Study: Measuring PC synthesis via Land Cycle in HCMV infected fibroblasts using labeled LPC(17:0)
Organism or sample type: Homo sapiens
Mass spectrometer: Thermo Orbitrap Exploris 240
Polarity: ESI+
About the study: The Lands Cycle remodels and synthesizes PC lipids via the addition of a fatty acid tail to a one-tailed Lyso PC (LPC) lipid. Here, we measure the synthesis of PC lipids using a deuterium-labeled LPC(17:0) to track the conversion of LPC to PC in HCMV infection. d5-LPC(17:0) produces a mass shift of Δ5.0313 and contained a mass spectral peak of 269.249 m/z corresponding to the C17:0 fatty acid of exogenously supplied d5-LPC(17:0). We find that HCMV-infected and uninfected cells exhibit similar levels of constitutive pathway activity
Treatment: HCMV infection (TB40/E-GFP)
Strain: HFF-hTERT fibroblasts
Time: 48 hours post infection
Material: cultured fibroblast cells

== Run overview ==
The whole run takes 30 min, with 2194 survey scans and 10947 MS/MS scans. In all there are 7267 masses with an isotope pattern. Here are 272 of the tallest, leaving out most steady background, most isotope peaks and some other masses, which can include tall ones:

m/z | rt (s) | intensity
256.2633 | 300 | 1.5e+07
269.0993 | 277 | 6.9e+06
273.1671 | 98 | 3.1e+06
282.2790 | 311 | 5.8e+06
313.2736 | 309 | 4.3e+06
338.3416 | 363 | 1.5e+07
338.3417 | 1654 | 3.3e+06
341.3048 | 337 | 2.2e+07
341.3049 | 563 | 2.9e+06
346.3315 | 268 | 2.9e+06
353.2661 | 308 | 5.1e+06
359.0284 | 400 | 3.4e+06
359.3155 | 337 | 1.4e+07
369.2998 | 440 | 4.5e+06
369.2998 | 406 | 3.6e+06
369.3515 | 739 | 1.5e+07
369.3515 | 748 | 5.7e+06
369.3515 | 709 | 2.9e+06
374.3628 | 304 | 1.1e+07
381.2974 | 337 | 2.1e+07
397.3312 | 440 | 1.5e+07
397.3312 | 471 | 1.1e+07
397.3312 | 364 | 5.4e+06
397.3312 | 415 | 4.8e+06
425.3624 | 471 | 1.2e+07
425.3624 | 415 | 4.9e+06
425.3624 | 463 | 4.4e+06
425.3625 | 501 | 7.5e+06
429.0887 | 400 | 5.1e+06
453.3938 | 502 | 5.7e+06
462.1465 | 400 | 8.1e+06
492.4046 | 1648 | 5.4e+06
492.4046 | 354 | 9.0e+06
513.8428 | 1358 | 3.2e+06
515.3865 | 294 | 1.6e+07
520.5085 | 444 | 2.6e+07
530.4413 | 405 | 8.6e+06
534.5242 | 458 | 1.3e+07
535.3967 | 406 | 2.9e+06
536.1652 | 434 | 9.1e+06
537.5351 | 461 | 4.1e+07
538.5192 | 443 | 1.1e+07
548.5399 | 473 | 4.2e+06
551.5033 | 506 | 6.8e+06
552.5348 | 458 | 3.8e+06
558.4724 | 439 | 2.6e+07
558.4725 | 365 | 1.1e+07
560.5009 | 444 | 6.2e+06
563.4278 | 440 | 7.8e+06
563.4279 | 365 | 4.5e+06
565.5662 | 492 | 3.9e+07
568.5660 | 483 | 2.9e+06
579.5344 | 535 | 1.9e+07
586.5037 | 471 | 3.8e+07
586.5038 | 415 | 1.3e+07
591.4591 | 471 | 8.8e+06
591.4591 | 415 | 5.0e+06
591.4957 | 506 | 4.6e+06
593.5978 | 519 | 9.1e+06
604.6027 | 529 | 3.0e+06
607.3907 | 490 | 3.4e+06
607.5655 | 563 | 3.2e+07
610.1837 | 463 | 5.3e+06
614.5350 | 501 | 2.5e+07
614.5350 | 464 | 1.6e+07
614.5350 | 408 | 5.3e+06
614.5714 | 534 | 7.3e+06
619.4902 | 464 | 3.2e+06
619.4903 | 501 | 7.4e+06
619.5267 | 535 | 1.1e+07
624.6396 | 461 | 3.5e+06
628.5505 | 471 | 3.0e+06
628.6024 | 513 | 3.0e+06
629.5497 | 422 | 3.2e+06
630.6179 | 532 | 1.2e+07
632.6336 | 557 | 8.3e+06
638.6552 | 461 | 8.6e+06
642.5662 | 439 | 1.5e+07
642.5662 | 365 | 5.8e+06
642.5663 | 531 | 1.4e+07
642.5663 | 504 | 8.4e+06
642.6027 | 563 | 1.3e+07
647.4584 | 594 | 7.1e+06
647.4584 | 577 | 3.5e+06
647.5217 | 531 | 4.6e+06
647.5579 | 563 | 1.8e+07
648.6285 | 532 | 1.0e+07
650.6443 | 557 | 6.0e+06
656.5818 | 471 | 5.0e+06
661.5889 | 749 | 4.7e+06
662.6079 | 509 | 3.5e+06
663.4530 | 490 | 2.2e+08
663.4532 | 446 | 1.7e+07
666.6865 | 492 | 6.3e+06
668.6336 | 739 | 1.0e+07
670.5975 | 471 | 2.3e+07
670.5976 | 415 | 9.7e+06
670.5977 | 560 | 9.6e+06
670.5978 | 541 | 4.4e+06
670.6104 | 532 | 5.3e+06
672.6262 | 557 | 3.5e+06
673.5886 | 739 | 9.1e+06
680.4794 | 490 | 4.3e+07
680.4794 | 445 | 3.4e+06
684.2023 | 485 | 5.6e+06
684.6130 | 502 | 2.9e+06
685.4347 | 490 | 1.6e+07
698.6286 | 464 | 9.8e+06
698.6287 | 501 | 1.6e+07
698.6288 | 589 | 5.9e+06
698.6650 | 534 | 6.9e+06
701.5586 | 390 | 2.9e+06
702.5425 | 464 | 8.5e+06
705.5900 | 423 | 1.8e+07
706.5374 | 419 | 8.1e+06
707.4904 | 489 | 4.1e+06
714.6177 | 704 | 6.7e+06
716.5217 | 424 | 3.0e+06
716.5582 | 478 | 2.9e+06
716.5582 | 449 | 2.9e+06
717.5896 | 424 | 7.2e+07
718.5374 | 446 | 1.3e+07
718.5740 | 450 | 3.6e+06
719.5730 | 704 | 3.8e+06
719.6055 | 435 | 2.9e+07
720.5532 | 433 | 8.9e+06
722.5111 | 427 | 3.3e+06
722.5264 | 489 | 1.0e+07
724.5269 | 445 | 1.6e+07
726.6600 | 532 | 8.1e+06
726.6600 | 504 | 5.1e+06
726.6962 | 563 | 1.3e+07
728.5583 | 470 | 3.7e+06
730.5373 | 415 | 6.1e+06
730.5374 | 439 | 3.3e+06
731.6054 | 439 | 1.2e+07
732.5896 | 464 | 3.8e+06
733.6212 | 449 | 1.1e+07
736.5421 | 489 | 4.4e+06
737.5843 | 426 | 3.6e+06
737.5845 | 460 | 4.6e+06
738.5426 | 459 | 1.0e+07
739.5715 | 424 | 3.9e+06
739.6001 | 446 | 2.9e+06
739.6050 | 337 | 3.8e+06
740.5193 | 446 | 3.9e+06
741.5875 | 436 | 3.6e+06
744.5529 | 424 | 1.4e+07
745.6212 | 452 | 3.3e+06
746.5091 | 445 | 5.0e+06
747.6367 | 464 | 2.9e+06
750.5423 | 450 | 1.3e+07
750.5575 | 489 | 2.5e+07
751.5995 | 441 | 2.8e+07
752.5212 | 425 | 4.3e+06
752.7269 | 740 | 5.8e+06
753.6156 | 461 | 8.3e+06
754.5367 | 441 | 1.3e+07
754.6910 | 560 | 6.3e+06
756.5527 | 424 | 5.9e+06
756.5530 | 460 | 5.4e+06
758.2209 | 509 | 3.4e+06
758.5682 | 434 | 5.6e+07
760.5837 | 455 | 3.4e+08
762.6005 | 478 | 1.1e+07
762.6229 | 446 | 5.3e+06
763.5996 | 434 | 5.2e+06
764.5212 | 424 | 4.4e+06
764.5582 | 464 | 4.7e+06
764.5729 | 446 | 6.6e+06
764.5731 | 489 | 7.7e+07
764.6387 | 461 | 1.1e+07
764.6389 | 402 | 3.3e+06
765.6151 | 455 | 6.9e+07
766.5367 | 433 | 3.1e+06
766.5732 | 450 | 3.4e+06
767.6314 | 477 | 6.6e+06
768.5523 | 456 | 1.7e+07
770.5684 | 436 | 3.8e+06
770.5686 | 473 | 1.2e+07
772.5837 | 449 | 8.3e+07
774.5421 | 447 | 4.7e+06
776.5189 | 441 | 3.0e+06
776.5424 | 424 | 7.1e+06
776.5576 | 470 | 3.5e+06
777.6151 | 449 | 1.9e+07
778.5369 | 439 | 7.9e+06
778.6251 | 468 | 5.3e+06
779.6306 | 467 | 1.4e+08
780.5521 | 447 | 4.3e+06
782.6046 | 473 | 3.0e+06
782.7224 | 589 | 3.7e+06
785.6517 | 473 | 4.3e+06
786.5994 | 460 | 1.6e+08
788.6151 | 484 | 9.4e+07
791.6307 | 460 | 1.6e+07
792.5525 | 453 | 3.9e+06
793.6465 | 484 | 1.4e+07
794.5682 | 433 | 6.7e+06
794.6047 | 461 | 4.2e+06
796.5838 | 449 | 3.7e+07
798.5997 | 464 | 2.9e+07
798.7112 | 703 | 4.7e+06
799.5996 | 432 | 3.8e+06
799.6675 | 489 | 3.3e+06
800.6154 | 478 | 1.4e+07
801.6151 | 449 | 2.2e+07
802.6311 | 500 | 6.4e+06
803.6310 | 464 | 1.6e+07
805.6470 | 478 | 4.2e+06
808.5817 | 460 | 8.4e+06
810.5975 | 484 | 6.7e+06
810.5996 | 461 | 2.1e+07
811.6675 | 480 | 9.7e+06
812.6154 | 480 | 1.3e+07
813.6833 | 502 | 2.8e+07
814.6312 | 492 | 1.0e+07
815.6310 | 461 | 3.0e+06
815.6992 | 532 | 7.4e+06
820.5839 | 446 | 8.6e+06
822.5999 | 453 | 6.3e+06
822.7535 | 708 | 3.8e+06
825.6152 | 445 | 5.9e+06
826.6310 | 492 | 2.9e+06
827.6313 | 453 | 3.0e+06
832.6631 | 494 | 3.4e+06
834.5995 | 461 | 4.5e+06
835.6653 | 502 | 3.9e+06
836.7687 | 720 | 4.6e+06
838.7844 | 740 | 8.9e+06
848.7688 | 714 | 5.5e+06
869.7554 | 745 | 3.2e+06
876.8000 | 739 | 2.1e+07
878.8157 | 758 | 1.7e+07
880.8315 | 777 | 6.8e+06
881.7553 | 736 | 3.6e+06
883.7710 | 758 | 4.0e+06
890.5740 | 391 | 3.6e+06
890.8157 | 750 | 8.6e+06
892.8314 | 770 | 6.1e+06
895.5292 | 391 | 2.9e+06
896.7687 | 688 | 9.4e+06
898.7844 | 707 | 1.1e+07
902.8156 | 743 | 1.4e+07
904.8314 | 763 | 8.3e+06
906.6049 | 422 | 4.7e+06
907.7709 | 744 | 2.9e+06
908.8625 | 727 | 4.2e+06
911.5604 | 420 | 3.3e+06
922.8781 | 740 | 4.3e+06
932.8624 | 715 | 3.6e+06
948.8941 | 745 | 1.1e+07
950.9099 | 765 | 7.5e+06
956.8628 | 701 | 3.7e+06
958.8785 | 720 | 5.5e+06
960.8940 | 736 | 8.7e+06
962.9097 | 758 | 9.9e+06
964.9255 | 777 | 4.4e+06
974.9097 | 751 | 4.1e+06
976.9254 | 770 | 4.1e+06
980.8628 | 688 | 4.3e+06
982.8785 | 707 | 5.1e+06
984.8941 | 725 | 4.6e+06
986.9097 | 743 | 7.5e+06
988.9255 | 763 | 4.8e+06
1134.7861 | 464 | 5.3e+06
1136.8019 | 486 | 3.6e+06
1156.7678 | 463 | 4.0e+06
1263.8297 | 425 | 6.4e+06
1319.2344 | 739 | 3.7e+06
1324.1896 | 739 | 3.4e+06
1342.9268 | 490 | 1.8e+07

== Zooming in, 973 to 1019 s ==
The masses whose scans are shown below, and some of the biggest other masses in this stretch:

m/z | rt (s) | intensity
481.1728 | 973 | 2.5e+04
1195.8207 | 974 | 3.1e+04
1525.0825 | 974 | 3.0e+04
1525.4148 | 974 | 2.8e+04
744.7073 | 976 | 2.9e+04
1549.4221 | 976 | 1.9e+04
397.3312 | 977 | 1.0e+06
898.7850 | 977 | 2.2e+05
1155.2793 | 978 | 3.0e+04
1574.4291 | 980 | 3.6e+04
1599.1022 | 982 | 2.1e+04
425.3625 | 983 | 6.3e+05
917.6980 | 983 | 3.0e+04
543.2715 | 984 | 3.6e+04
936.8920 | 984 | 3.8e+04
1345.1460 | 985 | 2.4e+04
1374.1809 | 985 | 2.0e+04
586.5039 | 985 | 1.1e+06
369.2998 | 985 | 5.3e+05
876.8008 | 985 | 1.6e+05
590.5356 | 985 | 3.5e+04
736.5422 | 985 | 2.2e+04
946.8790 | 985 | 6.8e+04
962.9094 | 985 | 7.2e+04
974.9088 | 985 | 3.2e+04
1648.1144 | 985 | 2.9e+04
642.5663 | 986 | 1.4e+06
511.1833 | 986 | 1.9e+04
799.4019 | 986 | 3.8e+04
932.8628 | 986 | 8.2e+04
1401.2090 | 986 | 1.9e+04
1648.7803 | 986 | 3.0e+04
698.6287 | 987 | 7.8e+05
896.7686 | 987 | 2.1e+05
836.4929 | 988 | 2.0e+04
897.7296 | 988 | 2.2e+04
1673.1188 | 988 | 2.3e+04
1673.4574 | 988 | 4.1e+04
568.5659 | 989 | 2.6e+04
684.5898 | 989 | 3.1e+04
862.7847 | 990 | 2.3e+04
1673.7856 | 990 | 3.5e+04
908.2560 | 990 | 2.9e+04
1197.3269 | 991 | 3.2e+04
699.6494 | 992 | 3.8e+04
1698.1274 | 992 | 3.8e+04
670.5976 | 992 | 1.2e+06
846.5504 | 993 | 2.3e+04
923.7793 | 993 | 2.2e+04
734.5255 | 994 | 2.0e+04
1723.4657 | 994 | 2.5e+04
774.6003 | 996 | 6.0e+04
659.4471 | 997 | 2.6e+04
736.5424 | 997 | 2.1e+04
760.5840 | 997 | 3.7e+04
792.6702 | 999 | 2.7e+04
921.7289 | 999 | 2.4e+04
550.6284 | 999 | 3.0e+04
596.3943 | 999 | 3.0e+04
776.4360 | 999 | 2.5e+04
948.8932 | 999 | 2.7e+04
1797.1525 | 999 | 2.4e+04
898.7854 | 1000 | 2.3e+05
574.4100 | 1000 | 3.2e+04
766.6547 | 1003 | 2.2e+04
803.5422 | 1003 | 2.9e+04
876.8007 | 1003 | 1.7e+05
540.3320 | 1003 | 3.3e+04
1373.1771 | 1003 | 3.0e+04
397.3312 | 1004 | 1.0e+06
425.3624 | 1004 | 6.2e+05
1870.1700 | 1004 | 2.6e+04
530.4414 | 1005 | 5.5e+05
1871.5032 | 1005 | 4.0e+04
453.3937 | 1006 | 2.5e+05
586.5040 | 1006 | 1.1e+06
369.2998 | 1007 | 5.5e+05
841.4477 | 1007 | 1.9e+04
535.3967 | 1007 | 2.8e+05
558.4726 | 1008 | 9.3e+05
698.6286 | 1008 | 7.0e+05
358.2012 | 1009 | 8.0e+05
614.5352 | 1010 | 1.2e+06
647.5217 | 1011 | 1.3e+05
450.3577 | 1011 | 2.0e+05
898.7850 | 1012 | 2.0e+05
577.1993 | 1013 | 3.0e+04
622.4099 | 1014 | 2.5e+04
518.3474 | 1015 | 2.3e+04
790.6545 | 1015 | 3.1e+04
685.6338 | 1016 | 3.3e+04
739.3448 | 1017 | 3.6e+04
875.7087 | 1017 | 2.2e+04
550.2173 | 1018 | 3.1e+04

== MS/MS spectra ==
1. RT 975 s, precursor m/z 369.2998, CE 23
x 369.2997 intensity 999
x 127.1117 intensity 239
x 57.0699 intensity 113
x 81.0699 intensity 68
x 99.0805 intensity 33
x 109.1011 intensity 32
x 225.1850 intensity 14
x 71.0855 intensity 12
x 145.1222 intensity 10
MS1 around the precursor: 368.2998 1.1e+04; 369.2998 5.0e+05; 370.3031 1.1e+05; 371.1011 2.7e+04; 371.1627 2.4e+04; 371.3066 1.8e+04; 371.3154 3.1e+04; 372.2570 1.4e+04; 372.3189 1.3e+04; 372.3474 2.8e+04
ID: Ion formula C22H41O4+; adduct and structure open. Likely class: Fatty Acyls. May be an in-source fragment.
Peak formulas, by exact mass: 57.0699 = C4H9+; 71.0855 = C5H11+; 81.0699 = C6H9+; 99.0805 = C6H11O+; 109.1011 = C8H13+; 127.1117 = C8H15O+; 145.1222 = C8H17O2+; 225.1850 = C14H25O2+; 369.2997 = C22H41O4+ (precursor)

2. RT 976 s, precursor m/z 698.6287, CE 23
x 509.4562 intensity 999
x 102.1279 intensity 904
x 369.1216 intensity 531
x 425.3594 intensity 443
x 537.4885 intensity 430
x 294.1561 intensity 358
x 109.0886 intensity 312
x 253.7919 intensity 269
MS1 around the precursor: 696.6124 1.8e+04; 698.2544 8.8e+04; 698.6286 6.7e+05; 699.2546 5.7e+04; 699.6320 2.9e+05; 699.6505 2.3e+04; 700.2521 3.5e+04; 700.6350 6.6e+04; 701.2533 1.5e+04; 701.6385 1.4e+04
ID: Ion formula C42H84NO6+; adduct and structure open.
Peak formulas, by exact mass: 509.4562 = C32H61O4+; 537.4885 = C34H65O4+

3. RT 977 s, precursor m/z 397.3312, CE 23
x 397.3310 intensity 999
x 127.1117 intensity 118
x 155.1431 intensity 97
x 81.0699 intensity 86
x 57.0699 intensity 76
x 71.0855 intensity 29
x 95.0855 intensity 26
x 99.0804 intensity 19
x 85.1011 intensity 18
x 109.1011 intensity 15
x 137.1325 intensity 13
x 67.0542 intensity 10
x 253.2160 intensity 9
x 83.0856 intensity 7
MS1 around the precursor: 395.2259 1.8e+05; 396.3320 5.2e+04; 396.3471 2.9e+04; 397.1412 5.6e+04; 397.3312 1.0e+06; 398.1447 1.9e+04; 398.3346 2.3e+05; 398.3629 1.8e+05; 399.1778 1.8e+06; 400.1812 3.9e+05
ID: Ion formula C24H45O4+; adduct and structure open. Likely class: Fatty Acyls. May be an in-source fragment.
Peak formulas, by exact mass: 57.0699 = C4H9+; 67.0542 = C5H7+; 71.0855 = C5H11+; 81.0699 = C6H9+; 83.0856 = C6H11+; 85.1011 = C6H13+; 95.0855 = C7H11+; 99.0804 = C6H11O+; 109.1011 = C8H13+; 127.1117 = C8H15O+; 137.1325 = C10H17+; 155.1431 = C10H19O+; 253.2160 = C16H29O2+; 397.3310 = C24H45O4+ (precursor)

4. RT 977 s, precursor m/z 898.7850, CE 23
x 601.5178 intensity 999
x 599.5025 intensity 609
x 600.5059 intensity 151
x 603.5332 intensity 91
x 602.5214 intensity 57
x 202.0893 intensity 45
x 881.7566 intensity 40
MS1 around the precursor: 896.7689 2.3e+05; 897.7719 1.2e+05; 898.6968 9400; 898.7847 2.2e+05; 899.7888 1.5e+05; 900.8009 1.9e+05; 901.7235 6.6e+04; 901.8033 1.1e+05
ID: Level 3: TG 54:5 | C57H100O6 | [M+NH4]+.
Peak formulas, by exact mass: 599.5025 = C39H67O4+; 601.5178 = C39H69O4+; 603.5332 = C39H71O4+; 881.7566 = C57H101O6+

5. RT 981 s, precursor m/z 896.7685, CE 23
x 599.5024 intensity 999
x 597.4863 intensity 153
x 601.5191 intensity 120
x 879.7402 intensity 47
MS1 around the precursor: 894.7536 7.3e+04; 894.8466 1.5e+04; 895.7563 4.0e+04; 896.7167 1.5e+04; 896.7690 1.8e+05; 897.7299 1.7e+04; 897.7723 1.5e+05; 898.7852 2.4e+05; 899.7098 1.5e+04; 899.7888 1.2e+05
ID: Lipid: TG 54:6 (C57H98O6, [M+NH4]+).
Peak formulas, by exact mass: 597.4863 = C39H65O4+; 599.5024 = C39H67O4+; 601.5191 = C39H69O4+

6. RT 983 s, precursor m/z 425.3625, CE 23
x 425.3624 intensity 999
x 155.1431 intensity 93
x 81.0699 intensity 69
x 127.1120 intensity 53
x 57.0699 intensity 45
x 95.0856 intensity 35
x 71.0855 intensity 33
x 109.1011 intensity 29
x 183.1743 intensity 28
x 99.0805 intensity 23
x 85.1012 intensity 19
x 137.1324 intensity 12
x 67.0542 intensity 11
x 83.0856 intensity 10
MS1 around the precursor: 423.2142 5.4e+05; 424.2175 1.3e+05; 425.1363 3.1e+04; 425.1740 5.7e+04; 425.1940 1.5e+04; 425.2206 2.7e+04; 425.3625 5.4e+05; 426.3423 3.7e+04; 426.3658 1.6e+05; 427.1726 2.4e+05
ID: Ion formula C26H49O4+; adduct and structure open. May be an in-source fragment.
Peak formulas, by exact mass: 57.0699 = C4H9+; 67.0542 = C5H7+; 71.0855 = C5H11+; 81.0699 = C6H9+; 83.0856 = C6H11+; 85.1012 = C6H13+; 95.0856 = C7H11+; 99.0805 = C6H11O+; 109.1011 = C8H13+; 127.1120 = C8H15O+; 137.1324 = C10H17+; 155.1431 = C10H19O+; 183.1743 = C12H23O+; 425.3624 = C26H49O4+ (precursor)

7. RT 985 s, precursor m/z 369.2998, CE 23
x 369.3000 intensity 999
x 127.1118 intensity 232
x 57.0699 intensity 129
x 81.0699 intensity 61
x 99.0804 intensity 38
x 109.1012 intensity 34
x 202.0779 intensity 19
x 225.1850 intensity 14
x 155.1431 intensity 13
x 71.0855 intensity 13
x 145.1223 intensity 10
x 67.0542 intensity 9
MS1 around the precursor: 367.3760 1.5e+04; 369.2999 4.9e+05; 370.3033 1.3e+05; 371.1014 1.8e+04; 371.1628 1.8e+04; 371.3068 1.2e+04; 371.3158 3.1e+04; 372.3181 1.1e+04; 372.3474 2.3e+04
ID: Ion formula C22H41O4+; adduct and structure open. Likely class: Fatty Acyls. May be an in-source fragment.
Peak formulas, by exact mass: 57.0699 = C4H9+; 67.0542 = C5H7+; 71.0855 = C5H11+; 81.0699 = C6H9+; 99.0804 = C6H11O+; 109.1012 = C8H13+; 127.1118 = C8H15O+; 145.1223 = C8H17O2+; 155.1431 = C10H19O+; 225.1850 = C14H25O2+; 369.3000 = C22H41O4+ (precursor)

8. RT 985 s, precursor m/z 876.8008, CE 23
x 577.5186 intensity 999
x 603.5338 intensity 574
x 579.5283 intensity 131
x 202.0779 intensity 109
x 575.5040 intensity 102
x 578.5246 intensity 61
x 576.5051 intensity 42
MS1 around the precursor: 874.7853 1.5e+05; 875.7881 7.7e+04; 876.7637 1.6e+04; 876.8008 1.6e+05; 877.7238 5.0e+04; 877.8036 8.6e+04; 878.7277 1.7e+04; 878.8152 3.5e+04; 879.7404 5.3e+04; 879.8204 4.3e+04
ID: Lipid: TG 52:2 (C55H102O6, [M+NH4]+).
Peak formulas, by exact mass: 575.5040 = C37H67O4+; 577.5186 = C37H69O4+; 603.5338 = C39H71O4+

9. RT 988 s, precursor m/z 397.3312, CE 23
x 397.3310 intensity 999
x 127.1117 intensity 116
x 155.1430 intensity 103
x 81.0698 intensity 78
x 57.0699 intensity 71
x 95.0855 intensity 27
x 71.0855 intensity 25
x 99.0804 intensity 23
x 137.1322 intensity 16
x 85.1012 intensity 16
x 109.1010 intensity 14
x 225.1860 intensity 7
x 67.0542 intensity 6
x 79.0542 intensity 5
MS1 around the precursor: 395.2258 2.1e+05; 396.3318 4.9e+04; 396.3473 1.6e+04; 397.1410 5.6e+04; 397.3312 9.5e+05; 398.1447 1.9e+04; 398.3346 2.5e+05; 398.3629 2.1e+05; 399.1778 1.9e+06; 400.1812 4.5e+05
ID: Ion formula C24H45O4+; adduct and structure open. May be an in-source fragment.
Peak formulas, by exact mass: 57.0699 = C4H9+; 67.0542 = C5H7+; 71.0855 = C5H11+; 79.0542 = C6H7+; 81.0698 = C6H9+; 85.1012 = C6H13+; 95.0855 = C7H11+; 99.0804 = C6H11O+; 109.1010 = C8H13+; 127.1117 = C8H15O+; 137.1322 = C10H17+; 155.1430 = C10H19O+; 397.3310 = C24H45O4+ (precursor)

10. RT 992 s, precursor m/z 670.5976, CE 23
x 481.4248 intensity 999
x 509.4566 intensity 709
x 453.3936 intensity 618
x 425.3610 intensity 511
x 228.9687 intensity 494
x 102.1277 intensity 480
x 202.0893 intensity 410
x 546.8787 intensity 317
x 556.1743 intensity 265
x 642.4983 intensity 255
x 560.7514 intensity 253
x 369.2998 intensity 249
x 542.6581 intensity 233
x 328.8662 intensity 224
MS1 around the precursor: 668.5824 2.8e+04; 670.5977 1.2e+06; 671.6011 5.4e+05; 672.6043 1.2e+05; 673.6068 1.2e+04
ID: Ion formula C40H80NO6+; adduct and structure open.
Peak formulas, by exact mass: 369.2998 = C22H41O4+; 453.3936 = C28H53O4+; 481.4248 = C30H57O4+; 509.4566 = C32H61O4+

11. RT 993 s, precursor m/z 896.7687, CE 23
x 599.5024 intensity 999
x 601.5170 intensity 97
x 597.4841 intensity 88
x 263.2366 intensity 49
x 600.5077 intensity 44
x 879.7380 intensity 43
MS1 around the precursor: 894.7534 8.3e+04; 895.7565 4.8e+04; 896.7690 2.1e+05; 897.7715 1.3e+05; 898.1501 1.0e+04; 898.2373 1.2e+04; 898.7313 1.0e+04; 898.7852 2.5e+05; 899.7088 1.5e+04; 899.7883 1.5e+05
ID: [M+NH4]+ of TG 54:6, C57H98O6 (rule-based lipid annotation). Sum composition; the individual chains are not resolved.
Peak formulas, by exact mass: 263.2366 = C18H31O+; 599.5024 = C39H67O4+

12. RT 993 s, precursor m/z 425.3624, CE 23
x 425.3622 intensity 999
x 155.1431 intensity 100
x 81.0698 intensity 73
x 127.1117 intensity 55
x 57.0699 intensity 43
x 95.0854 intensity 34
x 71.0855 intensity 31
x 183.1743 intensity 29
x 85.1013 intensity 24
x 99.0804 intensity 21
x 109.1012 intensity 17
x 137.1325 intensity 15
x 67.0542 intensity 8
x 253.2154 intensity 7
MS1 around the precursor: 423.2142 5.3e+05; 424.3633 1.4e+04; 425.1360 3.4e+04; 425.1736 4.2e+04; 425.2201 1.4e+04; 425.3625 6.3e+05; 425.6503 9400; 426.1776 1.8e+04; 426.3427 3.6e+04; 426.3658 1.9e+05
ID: Ion formula C26H49O4+; adduct and structure open. May be an in-source fragment.
Peak formulas, by exact mass: 57.0699 = C4H9+; 67.0542 = C5H7+; 71.0855 = C5H11+; 81.0698 = C6H9+; 85.1013 = C6H13+; 95.0854 = C7H11+; 99.0804 = C6H11O+; 109.1012 = C8H13+; 127.1117 = C8H15O+; 137.1325 = C10H17+; 155.1431 = C10H19O+; 183.1743 = C12H23O+; 253.2154 = C16H29O2+; 425.3622 = C26H49O4+ (precursor)

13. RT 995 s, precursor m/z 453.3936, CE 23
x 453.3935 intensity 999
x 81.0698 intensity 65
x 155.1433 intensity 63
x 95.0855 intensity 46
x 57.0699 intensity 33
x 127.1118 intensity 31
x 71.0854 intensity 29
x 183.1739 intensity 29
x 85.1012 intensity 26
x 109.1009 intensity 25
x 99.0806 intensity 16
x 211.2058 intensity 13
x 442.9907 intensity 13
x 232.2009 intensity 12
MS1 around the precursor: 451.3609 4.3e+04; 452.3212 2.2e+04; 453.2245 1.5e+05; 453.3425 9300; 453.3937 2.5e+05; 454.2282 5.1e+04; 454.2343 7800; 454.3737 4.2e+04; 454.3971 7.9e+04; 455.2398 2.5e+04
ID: Ion formula C28H53O4+; adduct and structure open. May be an in-source fragment.
Peak formulas, by exact mass: 57.0699 = C4H9+; 71.0854 = C5H11+; 81.0698 = C6H9+; 85.1012 = C6H13+; 95.0855 = C7H11+; 99.0806 = C6H11O+; 109.1009 = C8H13+; 127.1118 = C8H15O+; 155.1433 = C10H19O+; 183.1739 = C12H23O+; 211.2058 = C14H27O+; 453.3935 = C28H53O4+ (precursor)

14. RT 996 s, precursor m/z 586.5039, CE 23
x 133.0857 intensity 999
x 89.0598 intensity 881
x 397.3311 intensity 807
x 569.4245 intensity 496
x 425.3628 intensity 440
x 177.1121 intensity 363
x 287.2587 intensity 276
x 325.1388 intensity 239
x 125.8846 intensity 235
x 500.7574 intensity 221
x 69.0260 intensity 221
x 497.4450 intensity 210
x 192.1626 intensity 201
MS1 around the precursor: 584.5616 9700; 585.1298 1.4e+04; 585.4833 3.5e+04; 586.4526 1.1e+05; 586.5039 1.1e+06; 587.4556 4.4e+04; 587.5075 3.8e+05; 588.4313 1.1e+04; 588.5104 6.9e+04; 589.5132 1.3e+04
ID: Ion formula C34H68NO6+; adduct and structure open. Likely class: Glycerolipids.
Peak formulas, by exact mass: 287.2587 = C17H35O3+; 397.3311 = C24H45O4+; 425.3628 = C26H49O4+

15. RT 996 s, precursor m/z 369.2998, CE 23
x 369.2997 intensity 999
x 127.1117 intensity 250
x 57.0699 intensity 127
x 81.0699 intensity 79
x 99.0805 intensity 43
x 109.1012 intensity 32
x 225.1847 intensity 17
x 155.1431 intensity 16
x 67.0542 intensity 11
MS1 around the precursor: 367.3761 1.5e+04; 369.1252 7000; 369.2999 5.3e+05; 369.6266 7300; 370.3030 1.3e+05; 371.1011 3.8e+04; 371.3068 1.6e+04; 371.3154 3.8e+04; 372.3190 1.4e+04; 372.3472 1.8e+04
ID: Ion formula C22H41O4+; adduct and structure open. Likely class: Fatty Acyls.
Peak formulas, by exact mass: 57.0699 = C4H9+; 67.0542 = C5H7+; 81.0699 = C6H9+; 99.0805 = C6H11O+; 109.1012 = C8H13+; 127.1117 = C8H15O+; 155.1431 = C10H19O+; 225.1847 = C14H25O2+; 369.2997 = C22H41O4+ (precursor)

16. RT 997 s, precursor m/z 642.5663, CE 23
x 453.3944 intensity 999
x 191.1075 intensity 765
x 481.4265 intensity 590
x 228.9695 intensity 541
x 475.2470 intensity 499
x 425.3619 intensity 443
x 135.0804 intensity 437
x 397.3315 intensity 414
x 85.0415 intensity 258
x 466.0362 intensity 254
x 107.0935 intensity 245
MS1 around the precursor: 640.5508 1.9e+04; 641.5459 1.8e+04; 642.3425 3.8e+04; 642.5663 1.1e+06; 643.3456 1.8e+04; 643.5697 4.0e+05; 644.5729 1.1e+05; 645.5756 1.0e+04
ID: Best ion formula, uncertain: C38H76NO6+.
Peak formulas, by exact mass: 135.0804 = C9H11O+; 191.1075 = C12H15O2+; 397.3315 = C24H45O4+; 425.3619 = C26H49O4+; 453.3944 = C28H53O4+; 481.4265 = C30H57O4+

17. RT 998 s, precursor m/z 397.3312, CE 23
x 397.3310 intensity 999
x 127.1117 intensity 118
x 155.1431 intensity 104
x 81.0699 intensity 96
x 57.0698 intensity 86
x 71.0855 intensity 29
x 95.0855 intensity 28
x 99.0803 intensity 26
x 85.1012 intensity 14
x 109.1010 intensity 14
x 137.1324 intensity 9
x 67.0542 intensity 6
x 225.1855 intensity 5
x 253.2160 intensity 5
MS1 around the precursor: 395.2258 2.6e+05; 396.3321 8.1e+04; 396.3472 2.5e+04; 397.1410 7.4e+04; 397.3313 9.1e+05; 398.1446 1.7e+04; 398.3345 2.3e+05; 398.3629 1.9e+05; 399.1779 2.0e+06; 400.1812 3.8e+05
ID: Ion formula C24H45O4+; adduct and structure open. May be an in-source fragment.
Peak formulas, by exact mass: 57.0698 = C4H9+; 67.0542 = C5H7+; 71.0855 = C5H11+; 81.0699 = C6H9+; 85.1012 = C6H13+; 95.0855 = C7H11+; 99.0803 = C6H11O+; 109.1010 = C8H13+; 127.1117 = C8H15O+; 137.1324 = C10H17+; 155.1431 = C10H19O+; 225.1855 = C14H25O2+; 253.2160 = C16H29O2+; 397.3310 = C24H45O4+ (precursor)

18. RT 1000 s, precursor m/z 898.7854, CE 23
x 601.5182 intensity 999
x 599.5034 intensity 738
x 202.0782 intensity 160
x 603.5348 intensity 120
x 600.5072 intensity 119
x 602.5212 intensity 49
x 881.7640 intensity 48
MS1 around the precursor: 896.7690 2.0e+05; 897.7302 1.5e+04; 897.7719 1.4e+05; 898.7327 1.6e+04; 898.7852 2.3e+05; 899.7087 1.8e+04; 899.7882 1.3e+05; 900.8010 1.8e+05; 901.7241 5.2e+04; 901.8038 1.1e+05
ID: triacylglycerol; TG 54:5; C57H100O6; [M+NH4]+.
Peak formulas, by exact mass: 202.0782 = C16H10+•; 599.5034 = C39H67O4+; 601.5182 = C39H69O4+; 603.5348 = C39H71O4+

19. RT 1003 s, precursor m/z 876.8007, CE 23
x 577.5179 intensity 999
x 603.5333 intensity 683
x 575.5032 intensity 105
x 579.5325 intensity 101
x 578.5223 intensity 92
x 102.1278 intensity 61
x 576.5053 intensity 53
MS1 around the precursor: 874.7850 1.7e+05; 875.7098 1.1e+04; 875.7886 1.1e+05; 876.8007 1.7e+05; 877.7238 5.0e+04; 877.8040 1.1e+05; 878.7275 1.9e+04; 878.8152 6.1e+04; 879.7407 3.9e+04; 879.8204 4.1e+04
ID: Level 3: TG 52:2 | C55H102O6 | [M+NH4]+.
Peak formulas, by exact mass: 102.1278 = C6H16N+; 575.5032 = C37H67O4+; 577.5179 = C37H69O4+; 603.5333 = C39H71O4+

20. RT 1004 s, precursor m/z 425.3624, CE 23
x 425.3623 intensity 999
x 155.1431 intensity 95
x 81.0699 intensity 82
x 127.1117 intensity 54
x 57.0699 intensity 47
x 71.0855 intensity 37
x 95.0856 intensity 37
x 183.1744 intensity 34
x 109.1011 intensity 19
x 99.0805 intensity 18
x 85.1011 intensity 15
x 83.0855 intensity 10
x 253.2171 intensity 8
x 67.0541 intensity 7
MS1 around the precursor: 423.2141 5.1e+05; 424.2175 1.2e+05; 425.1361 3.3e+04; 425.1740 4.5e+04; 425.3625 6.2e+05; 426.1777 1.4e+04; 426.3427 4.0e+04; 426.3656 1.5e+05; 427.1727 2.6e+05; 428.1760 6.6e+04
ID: Ion formula C26H49O4+; adduct and structure open. May be an in-source fragment.
Peak formulas, by exact mass: 57.0699 = C4H9+; 67.0541 = C5H7+; 71.0855 = C5H11+; 81.0699 = C6H9+; 83.0855 = C6H11+; 85.1011 = C6H13+; 95.0856 = C7H11+; 99.0805 = C6H11O+; 109.1011 = C8H13+; 127.1117 = C8H15O+; 155.1431 = C10H19O+; 183.1744 = C12H23O+; 253.2171 = C16H29O2+; 425.3623 = C26H49O4+ (precursor)

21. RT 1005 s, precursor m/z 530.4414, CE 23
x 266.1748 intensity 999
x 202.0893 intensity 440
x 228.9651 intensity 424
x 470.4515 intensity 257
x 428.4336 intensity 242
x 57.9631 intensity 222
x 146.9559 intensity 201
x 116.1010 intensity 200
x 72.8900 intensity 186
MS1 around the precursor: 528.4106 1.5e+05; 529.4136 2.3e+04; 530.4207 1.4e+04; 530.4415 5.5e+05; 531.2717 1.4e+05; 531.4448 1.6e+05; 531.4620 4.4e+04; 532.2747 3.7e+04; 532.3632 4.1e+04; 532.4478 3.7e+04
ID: Best ion formula, uncertain: C30H60NO6+. A better scan would help confirm this. Some main peaks are unassigned, so the spectrum may be mixed.

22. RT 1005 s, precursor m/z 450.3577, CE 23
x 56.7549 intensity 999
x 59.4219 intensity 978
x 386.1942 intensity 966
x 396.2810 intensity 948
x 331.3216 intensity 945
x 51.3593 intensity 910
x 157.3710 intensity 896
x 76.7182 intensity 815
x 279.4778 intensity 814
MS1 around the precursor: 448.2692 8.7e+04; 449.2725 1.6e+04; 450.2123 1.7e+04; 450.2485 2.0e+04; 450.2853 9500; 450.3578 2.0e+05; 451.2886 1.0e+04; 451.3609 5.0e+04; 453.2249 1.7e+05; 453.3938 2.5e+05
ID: Best ion formula, uncertain: C27H48NO4+. Some main peaks are unassigned, so the spectrum may be mixed.

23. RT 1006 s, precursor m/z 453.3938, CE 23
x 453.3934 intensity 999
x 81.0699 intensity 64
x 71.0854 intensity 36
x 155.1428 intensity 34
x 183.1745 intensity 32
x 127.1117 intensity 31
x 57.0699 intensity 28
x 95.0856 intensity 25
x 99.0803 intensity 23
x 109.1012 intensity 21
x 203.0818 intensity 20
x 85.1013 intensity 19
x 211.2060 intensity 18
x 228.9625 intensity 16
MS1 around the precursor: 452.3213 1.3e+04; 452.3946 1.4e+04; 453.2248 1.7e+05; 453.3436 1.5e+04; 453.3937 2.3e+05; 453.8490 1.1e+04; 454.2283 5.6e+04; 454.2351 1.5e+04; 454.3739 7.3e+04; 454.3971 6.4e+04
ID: Ion formula C28H53O4+; adduct and structure open. May be an in-source fragment.
Peak formulas, by exact mass: 57.0699 = C4H9+; 71.0854 = C5H11+; 81.0699 = C6H9+; 85.1013 = C6H13+; 95.0856 = C7H11+; 99.0803 = C6H11O+; 109.1012 = C8H13+; 127.1117 = C8H15O+; 155.1428 = C10H19O+; 183.1745 = C12H23O+; 211.2060 = C14H27O+; 453.3934 = C28H53O4+ (precursor)

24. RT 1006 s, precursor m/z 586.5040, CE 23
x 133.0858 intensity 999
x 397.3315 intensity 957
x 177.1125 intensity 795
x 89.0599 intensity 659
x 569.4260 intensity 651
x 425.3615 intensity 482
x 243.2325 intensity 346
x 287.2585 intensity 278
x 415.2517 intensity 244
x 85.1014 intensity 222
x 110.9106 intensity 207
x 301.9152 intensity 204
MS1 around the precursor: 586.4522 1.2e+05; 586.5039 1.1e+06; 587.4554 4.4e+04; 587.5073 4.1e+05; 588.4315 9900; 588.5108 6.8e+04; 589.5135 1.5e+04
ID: Best ion formula, uncertain: C34H68NO6+.
Peak formulas, by exact mass: 85.1014 = C6H13+; 243.2325 = C15H31O2+; 287.2585 = C17H35O3+; 397.3315 = C24H45O4+; 425.3615 = C26H49O4+

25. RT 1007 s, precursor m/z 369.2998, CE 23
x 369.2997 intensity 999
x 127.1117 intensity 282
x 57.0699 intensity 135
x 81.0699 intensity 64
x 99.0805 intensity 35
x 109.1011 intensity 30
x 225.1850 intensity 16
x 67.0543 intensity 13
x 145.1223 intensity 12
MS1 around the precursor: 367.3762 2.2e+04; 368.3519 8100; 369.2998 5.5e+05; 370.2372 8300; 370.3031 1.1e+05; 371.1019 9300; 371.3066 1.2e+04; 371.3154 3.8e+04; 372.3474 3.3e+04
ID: Ion formula C22H41O4+; adduct and structure open. Likely class: Fatty Acyls. May be an in-source fragment.
Peak formulas, by exact mass: 57.0699 = C4H9+; 67.0543 = C5H7+; 81.0699 = C6H9+; 99.0805 = C6H11O+; 109.1011 = C8H13+; 127.1117 = C8H15O+; 145.1223 = C8H17O2+; 225.1850 = C14H25O2+; 369.2997 = C22H41O4+ (precursor)

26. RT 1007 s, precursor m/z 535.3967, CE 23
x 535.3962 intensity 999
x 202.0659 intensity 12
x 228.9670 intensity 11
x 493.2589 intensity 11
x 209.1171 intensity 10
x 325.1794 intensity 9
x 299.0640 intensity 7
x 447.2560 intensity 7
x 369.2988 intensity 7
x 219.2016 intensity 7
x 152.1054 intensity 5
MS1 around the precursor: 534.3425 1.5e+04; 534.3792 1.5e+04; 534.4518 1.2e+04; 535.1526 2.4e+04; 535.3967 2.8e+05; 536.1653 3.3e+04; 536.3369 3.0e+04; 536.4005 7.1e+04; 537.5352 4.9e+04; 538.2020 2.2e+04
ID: Best ion formula, uncertain: C30H56NaO6+. This ion alone may not settle the call.

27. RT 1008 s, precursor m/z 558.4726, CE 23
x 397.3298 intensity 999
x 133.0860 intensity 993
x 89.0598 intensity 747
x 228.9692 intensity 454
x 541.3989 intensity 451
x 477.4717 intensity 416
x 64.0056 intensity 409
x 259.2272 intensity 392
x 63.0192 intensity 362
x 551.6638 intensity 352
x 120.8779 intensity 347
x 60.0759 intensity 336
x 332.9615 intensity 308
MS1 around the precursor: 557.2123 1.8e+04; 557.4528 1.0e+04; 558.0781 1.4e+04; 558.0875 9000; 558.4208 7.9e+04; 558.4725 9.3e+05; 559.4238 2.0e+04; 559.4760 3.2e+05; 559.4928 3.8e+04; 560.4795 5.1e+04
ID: Best ion formula, uncertain: C32H64NO6+.

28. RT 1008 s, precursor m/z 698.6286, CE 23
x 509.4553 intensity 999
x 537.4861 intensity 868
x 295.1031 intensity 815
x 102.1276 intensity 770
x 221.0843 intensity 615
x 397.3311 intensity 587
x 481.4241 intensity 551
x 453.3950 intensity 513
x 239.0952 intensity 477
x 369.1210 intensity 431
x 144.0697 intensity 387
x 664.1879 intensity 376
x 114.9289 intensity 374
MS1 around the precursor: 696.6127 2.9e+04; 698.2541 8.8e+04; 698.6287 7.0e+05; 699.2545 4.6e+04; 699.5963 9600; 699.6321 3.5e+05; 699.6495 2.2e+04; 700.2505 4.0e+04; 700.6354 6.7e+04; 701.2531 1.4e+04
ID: Ion formula C42H84NO6+; adduct and structure open. Likely class: Glycerolipids.
Peak formulas, by exact mass: 397.3311 = C24H45O4+; 453.3950 = C28H53O4+; 481.4241 = C30H57O4+; 509.4553 = C32H61O4+; 537.4861 = C34H65O4+

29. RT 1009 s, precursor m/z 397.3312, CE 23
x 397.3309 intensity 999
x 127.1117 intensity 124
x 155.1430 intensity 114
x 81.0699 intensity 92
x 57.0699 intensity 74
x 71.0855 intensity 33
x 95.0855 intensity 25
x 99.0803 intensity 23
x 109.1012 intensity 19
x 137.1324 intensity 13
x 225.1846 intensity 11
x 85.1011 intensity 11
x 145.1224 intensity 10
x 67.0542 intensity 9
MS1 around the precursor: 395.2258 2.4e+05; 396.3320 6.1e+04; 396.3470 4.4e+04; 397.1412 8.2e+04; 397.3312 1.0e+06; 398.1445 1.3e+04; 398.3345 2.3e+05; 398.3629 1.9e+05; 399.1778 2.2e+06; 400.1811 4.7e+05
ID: Ion formula C24H45O4+; adduct and structure open. Likely class: Fatty Acyls. May be an in-source fragment.
Peak formulas, by exact mass: 57.0699 = C4H9+; 67.0542 = C5H7+; 71.0855 = C5H11+; 81.0699 = C6H9+; 85.1011 = C6H13+; 95.0855 = C7H11+; 99.0803 = C6H11O+; 109.1012 = C8H13+; 127.1117 = C8H15O+; 137.1324 = C10H17+; 145.1224 = C8H17O2+; 155.1430 = C10H19O+; 225.1846 = C14H25O2+; 397.3309 = C24H45O4+ (precursor)

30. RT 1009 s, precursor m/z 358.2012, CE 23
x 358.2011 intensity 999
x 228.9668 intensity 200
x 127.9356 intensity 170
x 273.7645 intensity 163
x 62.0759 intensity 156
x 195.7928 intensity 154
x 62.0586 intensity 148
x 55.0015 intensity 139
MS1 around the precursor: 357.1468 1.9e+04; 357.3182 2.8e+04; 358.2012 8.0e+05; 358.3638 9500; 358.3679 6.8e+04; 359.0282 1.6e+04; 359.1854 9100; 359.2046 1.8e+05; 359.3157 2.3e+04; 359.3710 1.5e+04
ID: Best ion formula, uncertain: C21H28NO4+. A better scan would help confirm this.

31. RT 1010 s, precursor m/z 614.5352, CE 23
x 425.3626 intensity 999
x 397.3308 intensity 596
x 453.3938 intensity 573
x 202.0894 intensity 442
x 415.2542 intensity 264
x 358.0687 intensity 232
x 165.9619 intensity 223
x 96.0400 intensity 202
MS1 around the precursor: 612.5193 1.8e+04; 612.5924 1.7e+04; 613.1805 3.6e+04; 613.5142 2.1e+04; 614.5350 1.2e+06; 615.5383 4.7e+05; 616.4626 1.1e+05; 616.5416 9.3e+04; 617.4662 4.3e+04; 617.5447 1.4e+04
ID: Best ion formula, uncertain: C36H72NO6+.
Peak formulas, by exact mass: 397.3308 = C24H45O4+; 425.3626 = C26H49O4+; 453.3938 = C28H53O4+

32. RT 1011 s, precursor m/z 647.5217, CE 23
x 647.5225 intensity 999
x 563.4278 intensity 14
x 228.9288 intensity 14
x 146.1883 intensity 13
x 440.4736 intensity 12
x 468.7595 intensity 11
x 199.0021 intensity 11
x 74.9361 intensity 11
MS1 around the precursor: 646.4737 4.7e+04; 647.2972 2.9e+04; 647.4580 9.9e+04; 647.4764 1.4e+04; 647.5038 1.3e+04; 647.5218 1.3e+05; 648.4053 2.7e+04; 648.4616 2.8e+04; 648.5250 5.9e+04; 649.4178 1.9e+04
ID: Best ion formula, uncertain: C38H72NaO6+. This ion alone may not settle the call. The spectrum may be mixed.

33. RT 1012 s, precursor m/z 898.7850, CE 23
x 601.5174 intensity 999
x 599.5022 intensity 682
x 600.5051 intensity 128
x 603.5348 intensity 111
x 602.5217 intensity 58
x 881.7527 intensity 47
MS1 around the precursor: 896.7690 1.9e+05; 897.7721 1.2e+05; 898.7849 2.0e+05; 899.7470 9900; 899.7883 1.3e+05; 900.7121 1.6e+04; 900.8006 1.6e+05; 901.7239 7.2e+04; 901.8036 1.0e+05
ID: [M+NH4]+ of TG 54:5, C57H100O6 (rule-based lipid annotation).
Peak formulas, by exact mass: 599.5022 = C39H67O4+; 601.5174 = C39H69O4+; 603.5348 = C39H71O4+

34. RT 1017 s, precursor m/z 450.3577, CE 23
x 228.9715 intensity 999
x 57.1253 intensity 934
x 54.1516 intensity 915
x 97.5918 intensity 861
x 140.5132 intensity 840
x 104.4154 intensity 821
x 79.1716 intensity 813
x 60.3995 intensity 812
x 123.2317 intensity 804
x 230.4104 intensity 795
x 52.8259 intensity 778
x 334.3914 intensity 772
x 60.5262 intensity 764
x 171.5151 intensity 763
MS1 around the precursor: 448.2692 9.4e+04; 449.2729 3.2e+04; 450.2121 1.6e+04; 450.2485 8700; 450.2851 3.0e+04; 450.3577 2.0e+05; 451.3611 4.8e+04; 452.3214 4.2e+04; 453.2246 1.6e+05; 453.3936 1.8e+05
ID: Best ion formula, uncertain: C27H48NO4+. Some main peaks are unassigned, so the spectrum may be mixed.

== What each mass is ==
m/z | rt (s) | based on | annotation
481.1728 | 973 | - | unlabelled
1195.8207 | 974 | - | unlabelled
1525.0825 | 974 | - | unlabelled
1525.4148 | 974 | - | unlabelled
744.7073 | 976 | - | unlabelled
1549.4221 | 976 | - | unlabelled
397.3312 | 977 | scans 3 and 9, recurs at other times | C24H45O4+ (perhaps background, or a peak's tail)
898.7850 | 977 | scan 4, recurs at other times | TG 54:5, C57H100O6 [M+NH4]+ (perhaps background, or a peak's tail)
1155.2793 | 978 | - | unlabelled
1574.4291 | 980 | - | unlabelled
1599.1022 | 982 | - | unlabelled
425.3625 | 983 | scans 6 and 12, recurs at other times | C26H49O4+ (perhaps background, or a peak's tail)
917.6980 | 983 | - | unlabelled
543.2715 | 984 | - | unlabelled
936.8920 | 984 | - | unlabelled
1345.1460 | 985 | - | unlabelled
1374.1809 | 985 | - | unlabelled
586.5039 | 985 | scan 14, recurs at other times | C34H68NO6+ (perhaps background, or a peak's tail)
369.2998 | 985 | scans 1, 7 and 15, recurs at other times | C22H41O4+ (perhaps background, or a peak's tail)
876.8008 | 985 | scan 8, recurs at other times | TG 52:2, C55H102O6 [M+NH4]+ (perhaps background, or a peak's tail)
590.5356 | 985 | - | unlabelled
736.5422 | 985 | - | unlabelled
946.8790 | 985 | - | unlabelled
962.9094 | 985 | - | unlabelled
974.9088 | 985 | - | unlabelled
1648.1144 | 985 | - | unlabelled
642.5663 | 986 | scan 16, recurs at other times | tentatively C38H76NO6+ (perhaps background, or a peak's tail)
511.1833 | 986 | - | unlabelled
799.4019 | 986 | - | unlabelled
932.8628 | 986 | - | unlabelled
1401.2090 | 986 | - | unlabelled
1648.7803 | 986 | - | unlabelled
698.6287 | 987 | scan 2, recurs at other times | C42H84NO6+ (perhaps background, or a peak's tail)
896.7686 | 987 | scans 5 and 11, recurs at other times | TG 54:6, C57H98O6 [M+NH4]+ (perhaps background, or a peak's tail)
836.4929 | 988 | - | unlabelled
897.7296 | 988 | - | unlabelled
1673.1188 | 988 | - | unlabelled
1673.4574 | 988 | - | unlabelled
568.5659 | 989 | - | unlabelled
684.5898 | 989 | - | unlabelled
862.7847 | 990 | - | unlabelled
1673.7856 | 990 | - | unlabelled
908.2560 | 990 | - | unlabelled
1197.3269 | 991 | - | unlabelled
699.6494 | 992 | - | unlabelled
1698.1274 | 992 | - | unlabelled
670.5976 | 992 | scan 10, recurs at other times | C40H80NO6+ (perhaps background, or a peak's tail)
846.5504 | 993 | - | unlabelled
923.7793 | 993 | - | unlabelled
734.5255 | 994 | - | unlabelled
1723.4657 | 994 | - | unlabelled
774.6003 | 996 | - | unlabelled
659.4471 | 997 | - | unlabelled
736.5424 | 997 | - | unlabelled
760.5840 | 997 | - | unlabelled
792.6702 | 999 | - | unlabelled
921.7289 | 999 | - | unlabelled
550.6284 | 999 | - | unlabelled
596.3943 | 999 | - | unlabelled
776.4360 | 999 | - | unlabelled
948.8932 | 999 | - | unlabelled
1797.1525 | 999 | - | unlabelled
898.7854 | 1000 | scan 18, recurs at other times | TG 54:5, C57H100O6 [M+NH4]+ (perhaps background, or a peak's tail)
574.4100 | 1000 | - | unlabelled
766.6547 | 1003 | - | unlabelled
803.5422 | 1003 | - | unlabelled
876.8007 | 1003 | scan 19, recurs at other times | TG 52:2, C55H102O6 [M+NH4]+ (perhaps background, or a peak's tail)
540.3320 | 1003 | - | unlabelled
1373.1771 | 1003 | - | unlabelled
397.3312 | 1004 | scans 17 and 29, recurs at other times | C24H45O4+ (perhaps background, or a peak's tail)
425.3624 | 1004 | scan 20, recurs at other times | C26H49O4+ (perhaps background, or a peak's tail)
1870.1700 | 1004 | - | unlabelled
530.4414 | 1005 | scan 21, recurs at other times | tentatively C30H60NO6+ (the spectrum may be mixed) (perhaps background, or a peak's tail)
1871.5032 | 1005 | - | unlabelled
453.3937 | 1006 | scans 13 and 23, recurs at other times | C28H53O4+ (perhaps background, or a peak's tail)
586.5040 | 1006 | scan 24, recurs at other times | tentatively C34H68NO6+ (perhaps background, or a peak's tail)
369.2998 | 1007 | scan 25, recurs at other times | C22H41O4+ (perhaps background, or a peak's tail)
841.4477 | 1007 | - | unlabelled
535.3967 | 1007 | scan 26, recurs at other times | tentatively C30H56NaO6+ (perhaps background, or a peak's tail)
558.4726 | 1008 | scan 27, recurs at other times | tentatively C32H64NO6+ (perhaps background, or a peak's tail)
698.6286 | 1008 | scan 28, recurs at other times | C42H84NO6+ (perhaps background, or a peak's tail)
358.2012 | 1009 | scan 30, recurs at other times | tentatively C21H28NO4+ (perhaps background, or a peak's tail)
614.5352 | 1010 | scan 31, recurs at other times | tentatively C36H72NO6+ (perhaps background, or a peak's tail)
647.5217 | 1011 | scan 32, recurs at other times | tentatively C38H72NaO6+ (the spectrum may be mixed) (perhaps background, or a peak's tail)
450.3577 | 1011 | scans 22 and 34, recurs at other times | tentatively C27H48NO4+ (the spectrum may be mixed) (perhaps background, or a peak's tail)
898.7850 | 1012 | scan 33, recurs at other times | TG 54:5, C57H100O6 [M+NH4]+ (perhaps background, or a peak's tail)
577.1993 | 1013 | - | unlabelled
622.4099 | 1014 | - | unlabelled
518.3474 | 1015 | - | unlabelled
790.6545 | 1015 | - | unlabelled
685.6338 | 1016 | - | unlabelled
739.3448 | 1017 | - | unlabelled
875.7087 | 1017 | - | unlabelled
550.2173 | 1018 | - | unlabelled